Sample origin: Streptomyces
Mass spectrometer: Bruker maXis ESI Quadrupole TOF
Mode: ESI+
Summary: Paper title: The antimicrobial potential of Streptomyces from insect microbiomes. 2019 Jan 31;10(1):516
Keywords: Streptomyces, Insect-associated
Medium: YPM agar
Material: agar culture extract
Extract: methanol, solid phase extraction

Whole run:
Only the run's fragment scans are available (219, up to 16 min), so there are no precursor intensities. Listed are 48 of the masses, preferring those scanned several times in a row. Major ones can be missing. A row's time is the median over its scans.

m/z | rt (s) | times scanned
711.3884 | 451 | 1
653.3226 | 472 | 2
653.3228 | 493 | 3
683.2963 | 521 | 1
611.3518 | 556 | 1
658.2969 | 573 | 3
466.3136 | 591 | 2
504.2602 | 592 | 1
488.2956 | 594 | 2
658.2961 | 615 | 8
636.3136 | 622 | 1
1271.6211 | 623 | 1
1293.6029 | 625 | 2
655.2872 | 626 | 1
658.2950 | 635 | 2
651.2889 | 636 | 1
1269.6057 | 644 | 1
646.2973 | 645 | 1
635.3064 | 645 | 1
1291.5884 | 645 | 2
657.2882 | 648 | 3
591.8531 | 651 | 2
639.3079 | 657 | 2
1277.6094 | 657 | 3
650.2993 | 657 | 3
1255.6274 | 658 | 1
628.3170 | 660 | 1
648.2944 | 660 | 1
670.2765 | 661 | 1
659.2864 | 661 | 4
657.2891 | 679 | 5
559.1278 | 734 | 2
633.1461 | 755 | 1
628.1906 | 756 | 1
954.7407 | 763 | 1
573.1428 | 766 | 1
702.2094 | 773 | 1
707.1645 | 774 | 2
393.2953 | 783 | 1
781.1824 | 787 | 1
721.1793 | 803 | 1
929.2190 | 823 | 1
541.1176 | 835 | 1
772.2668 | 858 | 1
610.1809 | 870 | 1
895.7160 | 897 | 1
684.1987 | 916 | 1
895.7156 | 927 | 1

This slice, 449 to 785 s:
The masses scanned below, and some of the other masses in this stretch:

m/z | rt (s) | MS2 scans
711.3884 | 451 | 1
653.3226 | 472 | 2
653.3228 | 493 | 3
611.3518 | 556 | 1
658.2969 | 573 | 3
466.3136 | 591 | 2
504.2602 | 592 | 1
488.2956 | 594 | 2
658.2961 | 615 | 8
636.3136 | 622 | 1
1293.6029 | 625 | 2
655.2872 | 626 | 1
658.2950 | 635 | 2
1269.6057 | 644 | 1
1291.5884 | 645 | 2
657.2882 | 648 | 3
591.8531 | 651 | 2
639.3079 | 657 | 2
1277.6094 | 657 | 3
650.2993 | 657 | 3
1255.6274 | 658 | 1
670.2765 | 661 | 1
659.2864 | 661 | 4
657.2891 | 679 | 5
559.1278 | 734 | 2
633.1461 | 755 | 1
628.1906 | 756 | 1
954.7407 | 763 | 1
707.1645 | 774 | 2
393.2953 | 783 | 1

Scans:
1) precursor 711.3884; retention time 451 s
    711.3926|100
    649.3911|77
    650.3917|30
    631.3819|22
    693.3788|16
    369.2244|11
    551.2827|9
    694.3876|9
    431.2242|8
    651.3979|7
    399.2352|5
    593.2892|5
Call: Precursor loses H2O to 693.3788. Tentative formulas, best first: C44H55O8+, score 0.52. If right, neutral C44H54O8, [M+H]+. Under C44H55O8+: assigned product ions: 693.3788 C44H53O7+, 649.3911 C43H53O5+, 631.3819 C43H51O4+, 593.2892 C38H41O6+, 551.2827 C36H39O5+, 431.2242 C28H31O4+.

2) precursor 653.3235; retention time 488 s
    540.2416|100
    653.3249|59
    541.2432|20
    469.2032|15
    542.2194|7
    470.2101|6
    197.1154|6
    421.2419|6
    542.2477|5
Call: Ion C31H46N6NaO8+, likely [M+Na]+ of C31H46N6O8; structure open. Another ion of the same compound would help confirm this. (p = 0.84).
Peak formulas, by exact mass:
  653.3249 = precursor
  542.2194 = C24H33N5NaO8+

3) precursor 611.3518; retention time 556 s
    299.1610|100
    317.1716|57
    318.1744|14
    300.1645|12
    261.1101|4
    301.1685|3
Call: Tentative formulas, best first: C29H56O11P+, score 0.11.

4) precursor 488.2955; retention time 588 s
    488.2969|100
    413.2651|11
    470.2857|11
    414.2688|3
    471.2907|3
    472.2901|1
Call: [M+Na]+ of C26H43NO6; probably glycocholic acid, CC(CCC(=O)NCC(=O)O)C1CCC2C3C(O)CC4CC(O)CCC4(C)C3CC(O)C12C or a near isomer. (p = 0.81). Likely class: Steroids and steroid derivatives.
Structure candidates for C26H43NO6 [M+Na]+, most likely first:
  glycocholic acid, CC(CCC(=O)NCC(=O)O)C1CCC2C3C(O)CC4CC(O)CCC4(C)C3CC(O)C12C 39%
  CC(CCC(=O)NCC(=O)O)C1CCC2C3CC(O)C4CC(O)CCC4(C)C3CC(O)C12C 11%
  CC(CCC(=O)NCC(=O)O)C1CCC2C3(O)CCC4CC(O)CCC4(C)C3CC(O)C12C 5%
  none of these 45%
Peak formulas, by exact mass:
  488.2969 = precursor
  470.2857 = C26H41NNaO5+ (H2O lost)
  413.2651 = C24H38NaO4+ (C2H5NO2 lost)

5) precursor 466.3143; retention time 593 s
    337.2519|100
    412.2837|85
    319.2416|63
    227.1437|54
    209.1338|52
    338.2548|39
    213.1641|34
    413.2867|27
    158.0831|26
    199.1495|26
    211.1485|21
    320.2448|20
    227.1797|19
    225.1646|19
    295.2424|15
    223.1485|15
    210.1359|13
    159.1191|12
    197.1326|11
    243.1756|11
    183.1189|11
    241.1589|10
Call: Elutes with scan 4, and together they fit one molecule, C26H43NO6, as [M+Na]+ there and [M+H]+ here. [M+H]+ of glycocholic acid (C26H43NO6); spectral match. C1CC2(C)C(CC1O)CC(O)C1C2CC(O)C2(C)C(C(C)CCC(=O)NCC(=O)O)CCC12 Isomers are not excluded. Belongs to Lipids and lipid-like molecules > Steroids and steroid derivatives.
Peak formulas, by exact mass:
  412.2837 = C26H38NO3+ (3 H2O lost)
  337.2519 = C24H33O+
  319.2416 = C24H31+
  243.1756 = C17H23O+
  241.1589 = C17H21O+
  227.1797 = C17H23+
  227.1437 = C16H19O+
  225.1646 = C17H21+
  223.1485 = C17H19+
  213.1641 = C16H21+
  211.1485 = C16H19+
  209.1338 = C16H17+
  199.1495 = C15H19+
  197.1326 = C15H17+
  183.1189 = C14H15+
  159.1191 = C12H15+
  158.0831 = C7H12NO3+ from *C(C)CCC(=O)NCC(=O)O

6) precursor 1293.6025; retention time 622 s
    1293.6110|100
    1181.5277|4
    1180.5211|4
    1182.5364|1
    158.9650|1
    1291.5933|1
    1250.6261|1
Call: Tentatively Actinomycin X0(beta), Cc1c2oc3c(C)ccc(C(=O)NC4C(=O)NC(C(C)C)C(=O)N5CCCC5C(=O)N(C)CC(=O)N(C)C(C(C)C)C(=O)OC4C)c3nc-2c(C(=O)NC2C(=O)NC(C(C)C)C(=O)N3CC(O)CC3C(=O)N(C)CC(=O)N(C)C(C(C)C)C(=O)OC2C)c(N)c1=O or a related isomer (C62H86N12O17, [M+Na]+). (p = 0.63). Likely class: Peptidomimetics. This scan alone may not settle the call.
Structure candidates for C62H86N12O17 [M+Na]+, most likely first:
  Actinomycin X0(beta), Cc1c2oc3c(C)ccc(C(=O)NC4C(=O)NC(C(C)C)C(=O)N5CCCC5C(=O)N(C)CC(=O)N(C)C(C(C)C)C(=O)OC4C)c3nc-2c(C(=O)NC2C(=O)NC(C(C)C)C(=O)N3CC(O)CC3C(=O)N(C)CC(=O)N(C)C(C(C)C)C(=O)OC2C)c(N)c1=O 26%
  Cc1c2oc3c(C)c(O)c(N)c(C(=O)NC4C(=O)NC(C(C)C)C(=O)N5CCCC5C(=O)N(C)CC(=O)N(C)C(C(C)C)C(=O)OC4C)c3nc-2c(C(=O)NC2C(=O)NC(C(C)C)C(=O)N3CCCC3C(=O)N(C)CC(=O)N(C)C(C(C)C)C(=O)OC2C)cc1=O 13%
  Cc1c2oc3c(C)ccc(C(=O)NC4C(=O)NC(C(C)C)C(=O)N5CC(O)CC5C(=O)N(C)CC(=O)N(C)C(C(C)C)C(=O)OC4C)c3nc-2c(C(=O)NC2C(=O)NC(C(C)C)C(=O)N3CCCC3C(=O)N(C)CC(=O)N(C)C(C(C)C)C(=O)OC2C)c(N)c1=O 7%
  none of these 54%

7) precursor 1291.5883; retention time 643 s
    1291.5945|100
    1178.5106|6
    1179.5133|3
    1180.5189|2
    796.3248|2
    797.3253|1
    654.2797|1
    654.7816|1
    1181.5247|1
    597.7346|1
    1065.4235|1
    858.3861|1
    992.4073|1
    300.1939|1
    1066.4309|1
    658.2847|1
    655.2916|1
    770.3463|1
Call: Best ion formula, uncertain: C62H84N12NaO17+. (p = 0.59).
Structure candidates for C62H84N12O17 [M+Na]+, most likely first:
  Actinomycin X2, Cc1c2oc3c(C)ccc(C(=O)NC4C(=O)NC(C(C)C)C(=O)N5CCCC5C(=O)N(C)CC(=O)N(C)C(C(C)C)C(=O)OC4C)c3nc-2c(C(=O)NC2C(=O)NC(C(C)C)C(=O)N3CC(=O)CC3C(=O)N(C)CC(=O)N(C)C(C(C)C)C(=O)OC2C)c(N)c1=O 12%
  RSP 01, Cc1c2oc3c(C)ccc(C(=O)NC4C(=O)NC(C(C)C)C(=O)N5CCCC5C(=O)N(C)CC(=O)N(C)C(C(C)C)C(=O)OC4C)c3nc-2c(C(=O)NC2C(=O)NC(C(C)C)C(=O)N3C(=O)CCC3C(=O)N(C)CC(=O)N(C)C(C(C)C)C(=O)OC2C)c(N)c1=O 11%
  Cc1c2oc3c(C)ccc(C(=O)NC4C(=O)NC(C(C)C)C(=O)N5CCCC5C(=O)N(C)CC(=O)N(C)C(C(C)C)C(=O)OC4C(C)C)c3nc-2c(C(=O)NC2C(=O)NC(C(C)C)C(=O)N3CC(=O)CC3C(=O)N(C)CC(=O)N(C)C(C)C(=O)OC2C)c(N)c1=O (in silico) 7%
  Actinomycin Z4, Cc1c2oc3c(C)ccc(C(=O)NC4C(=O)NC(C(C)C)C(=O)N5C(C)CCC5C(=O)N(C)CC(=O)N(C)C(C(C)C)C(=O)OC4C)c3nc-2c(C(=O)NC2C(=O)NC(C(C)C)C(=O)N3C(C)C(=O)CC3C(=O)N(C)CC(=O)N(C)C(C)C(=O)OC2C)c(N)c1=O 7%
  none of these 63%

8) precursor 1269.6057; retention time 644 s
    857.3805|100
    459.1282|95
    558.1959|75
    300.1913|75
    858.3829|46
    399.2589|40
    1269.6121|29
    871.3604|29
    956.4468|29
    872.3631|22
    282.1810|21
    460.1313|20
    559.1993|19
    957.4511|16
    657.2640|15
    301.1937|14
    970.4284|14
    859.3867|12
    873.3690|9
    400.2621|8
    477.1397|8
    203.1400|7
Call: Tentatively actinomycin X2, Cc1c2oc3c(C)ccc(C(=O)NC4C(=O)NC(C(C)C)C(=O)N5CC(=O)CC5C(=O)N(C)CC(=O)N(C)C(C(C)C)C(=O)OC4C)c3nc-2c(C(=O)NC2C(=O)NC(C(C)C)C(=O)N3CCCC3C(=O)N(C)CC(=O)N(C)C(C(C)C)C(=O)OC2C)c(N)c1=O or a related isomer (C62H84N12O17, [M+H]+). (p = 0.52). Likely class: Peptidomimetics.
Structure candidates for C62H84N12O17 [M+H]+, most likely first:
  Actinomycin X2, Cc1c2oc3c(C)ccc(C(=O)NC4C(=O)NC(C(C)C)C(=O)N5CCCC5C(=O)N(C)CC(=O)N(C)C(C(C)C)C(=O)OC4C)c3nc-2c(C(=O)NC2C(=O)NC(C(C)C)C(=O)N3CC(=O)CC3C(=O)N(C)CC(=O)N(C)C(C(C)C)C(=O)OC2C)c(N)c1=O 23%
  RSP 01, Cc1c2oc3c(C)ccc(C(=O)NC4C(=O)NC(C(C)C)C(=O)N5CCCC5C(=O)N(C)CC(=O)N(C)C(C(C)C)C(=O)OC4C)c3nc-2c(C(=O)NC2C(=O)NC(C(C)C)C(=O)N3C(=O)CCC3C(=O)N(C)CC(=O)N(C)C(C(C)C)C(=O)OC2C)c(N)c1=O 4%
  none of these 73%
Peak formulas, by exact mass:
  1269.6121 = precursor
  203.1400 = C9H19N2O3+

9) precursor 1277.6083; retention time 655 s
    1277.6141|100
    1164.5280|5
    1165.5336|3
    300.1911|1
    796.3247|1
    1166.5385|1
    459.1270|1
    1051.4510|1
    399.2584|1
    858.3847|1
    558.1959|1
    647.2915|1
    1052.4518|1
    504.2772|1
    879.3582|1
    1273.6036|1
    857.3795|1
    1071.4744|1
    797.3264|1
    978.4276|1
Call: Tentatively Actinomycin D-CD, CCC(C)C1NC(=O)C(NC(=O)c2cccc3oc4c(C)c(=O)c(N)c(C(=O)NC5C(=O)NC(C(C)C)C(=O)N6CCCC6C(=O)N(C)CC(=O)N(C)C(C(C)C)C(=O)OC5C)c-4nc23)C(C)OC(=O)C(C(C)C)N(C)C(=O)CN(C)C(=O)C2CCCN2C1=O or a related isomer (C62H86N12O16, [M+Na]+). (p = 0.60) Likely class: Peptidomimetics.

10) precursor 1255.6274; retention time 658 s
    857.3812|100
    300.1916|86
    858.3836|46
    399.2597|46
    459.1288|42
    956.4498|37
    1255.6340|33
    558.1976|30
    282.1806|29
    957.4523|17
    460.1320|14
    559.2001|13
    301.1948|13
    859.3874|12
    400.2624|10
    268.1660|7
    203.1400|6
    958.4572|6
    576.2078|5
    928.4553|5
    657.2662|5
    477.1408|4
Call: Comes out with scan 9, and the two masses fit one molecule, C62H86N12O16, as [M+Na]+ there and [M+H]+ here. Without that clue: Tentatively Actinomycin D, Cc1c2oc3c(C)ccc(C(=O)NC4C(=O)NC(C(C)C)C(=O)N5CCCC5C(=O)N(C)CC(=O)N(C)C(C(C)C)C(=O)OC4C)c3nc-2c(C(=O)NC2C(=O)NC(C(C)C)C(=O)N3CCCC3C(=O)N(C)CC(=O)N(C)C(C(C)C)C(=O)OC2C)c(N)c1=O or a related isomer (C62H86N12O16, [M+H]+). (p = 0.67). Likely class: Peptidomimetics.
Peak formulas, by exact mass:
  1255.6340 = precursor
  203.1400 = C9H19N2O3+

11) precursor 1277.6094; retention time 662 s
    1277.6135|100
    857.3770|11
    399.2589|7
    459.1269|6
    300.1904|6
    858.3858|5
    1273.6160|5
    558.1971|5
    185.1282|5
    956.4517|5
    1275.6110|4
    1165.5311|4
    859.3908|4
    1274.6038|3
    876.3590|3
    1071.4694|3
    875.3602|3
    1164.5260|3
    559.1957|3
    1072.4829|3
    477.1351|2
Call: [M+Na]+ of C62H86N12O16; probably Actinomycin D-CD, CCC(C)C1NC(=O)C(NC(=O)c2cccc3oc4c(C)c(=O)c(N)c(C(=O)NC5C(=O)NC(C(C)C)C(=O)N6CCCC6C(=O)N(C)CC(=O)N(C)C(C(C)C)C(=O)OC5C)c-4nc23)C(C)OC(=O)C(C(C)C)N(C)C(=O)CN(C)C(=O)C2CCCN2C1=O or a near isomer. (p = 0.75). Likely class: Peptidomimetics.
Structure candidates for C62H86N12O16 [M+Na]+, most likely first:
  Actinomycin D-CD, CCC(C)C1NC(=O)C(NC(=O)c2cccc3oc4c(C)c(=O)c(N)c(C(=O)NC5C(=O)NC(C(C)C)C(=O)N6CCCC6C(=O)N(C)CC(=O)N(C)C(C(C)C)C(=O)OC5C)c-4nc23)C(C)OC(=O)C(C(C)C)N(C)C(=O)CN(C)C(=O)C2CCCN2C1=O 17%
  Actinomycin D, Cc1c2oc3c(C)ccc(C(=O)NC4C(=O)NC(C(C)C)C(=O)N5CCCC5C(=O)N(C)CC(=O)N(C)C(C(C)C)C(=O)OC4C)c3nc-2c(C(=O)NC2C(=O)NC(C(C)C)C(=O)N3CCCC3C(=O)N(C)CC(=O)N(C)C(C(C)C)C(=O)OC2C)c(N)c1=O 5%
  none of these 78%

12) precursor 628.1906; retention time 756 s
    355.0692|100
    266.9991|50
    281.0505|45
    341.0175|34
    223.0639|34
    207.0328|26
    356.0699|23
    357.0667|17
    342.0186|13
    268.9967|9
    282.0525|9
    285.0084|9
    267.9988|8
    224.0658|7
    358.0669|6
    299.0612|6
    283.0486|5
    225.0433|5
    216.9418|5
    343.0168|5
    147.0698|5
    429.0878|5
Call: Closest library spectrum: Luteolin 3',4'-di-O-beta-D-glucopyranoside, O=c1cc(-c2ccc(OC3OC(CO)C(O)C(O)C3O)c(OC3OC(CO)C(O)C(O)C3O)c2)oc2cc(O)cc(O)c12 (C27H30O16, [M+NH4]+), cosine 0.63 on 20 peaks; too weak to name it.

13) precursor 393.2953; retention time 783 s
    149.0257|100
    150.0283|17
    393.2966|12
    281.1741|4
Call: Ion C22H42NaO4+, likely [M+Na]+ of C22H42O4; structure open. Much of the strong signal is not assigned to this ion.

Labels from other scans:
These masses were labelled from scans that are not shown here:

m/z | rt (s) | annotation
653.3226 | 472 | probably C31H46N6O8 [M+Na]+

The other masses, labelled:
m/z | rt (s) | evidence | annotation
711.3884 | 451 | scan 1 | unknown
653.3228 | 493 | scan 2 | probably C31H46N6O8 [M+Na]+
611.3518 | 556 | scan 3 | unknown
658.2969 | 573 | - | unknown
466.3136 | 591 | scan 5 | putatively glycocholic acid, C26H43NO6 [M+H]+
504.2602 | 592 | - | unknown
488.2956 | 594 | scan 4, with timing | probably [M+Na]+ of the molecule that gives 466.3136 (putatively glycocholic acid)
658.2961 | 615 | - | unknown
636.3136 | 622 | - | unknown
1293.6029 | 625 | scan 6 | tentatively Actinomycin X0(beta) or an isomer, C62H86N12O17 [M+Na]+
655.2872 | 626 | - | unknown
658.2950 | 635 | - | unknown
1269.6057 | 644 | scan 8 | tentatively actinomycin X2 or an isomer, C62H84N12O17 [M+H]+
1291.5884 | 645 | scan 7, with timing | probably [M+Na]+ of the molecule that gives 1269.6057 (tentatively actinomycin X2 or an isomer)
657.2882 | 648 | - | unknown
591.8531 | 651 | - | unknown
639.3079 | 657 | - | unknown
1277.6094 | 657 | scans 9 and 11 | likely Actinomycin D-CD or an isomer, C62H86N12O16 [M+Na]+
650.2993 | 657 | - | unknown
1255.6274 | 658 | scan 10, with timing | tentatively Actinomycin D or an isomer, C62H86N12O16 [M+H]+, though it may just be [M+H]+ of the molecule that gives 1277.6094 (likely Actinomycin D-CD or an isomer)
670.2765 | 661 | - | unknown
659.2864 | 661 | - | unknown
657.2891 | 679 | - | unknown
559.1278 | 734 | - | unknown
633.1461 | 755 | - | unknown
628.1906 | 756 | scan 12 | unknown
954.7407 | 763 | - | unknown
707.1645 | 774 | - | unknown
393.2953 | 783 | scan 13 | probably C22H42O4 [M+Na]+ (the spectrum may be mixed)

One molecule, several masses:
- At 591 s, 2 masses probably come from one molecule, putatively glycocholic acid (C26H43NO6): 466.3136 [M+H]+ and 488.2956 [M+Na]+.
- At 644 s, 2 masses probably come from one molecule, tentatively actinomycin X2 or an isomer (C62H84N12O17): 1269.6057 [M+H]+ and 1291.5884 [M+Na]+.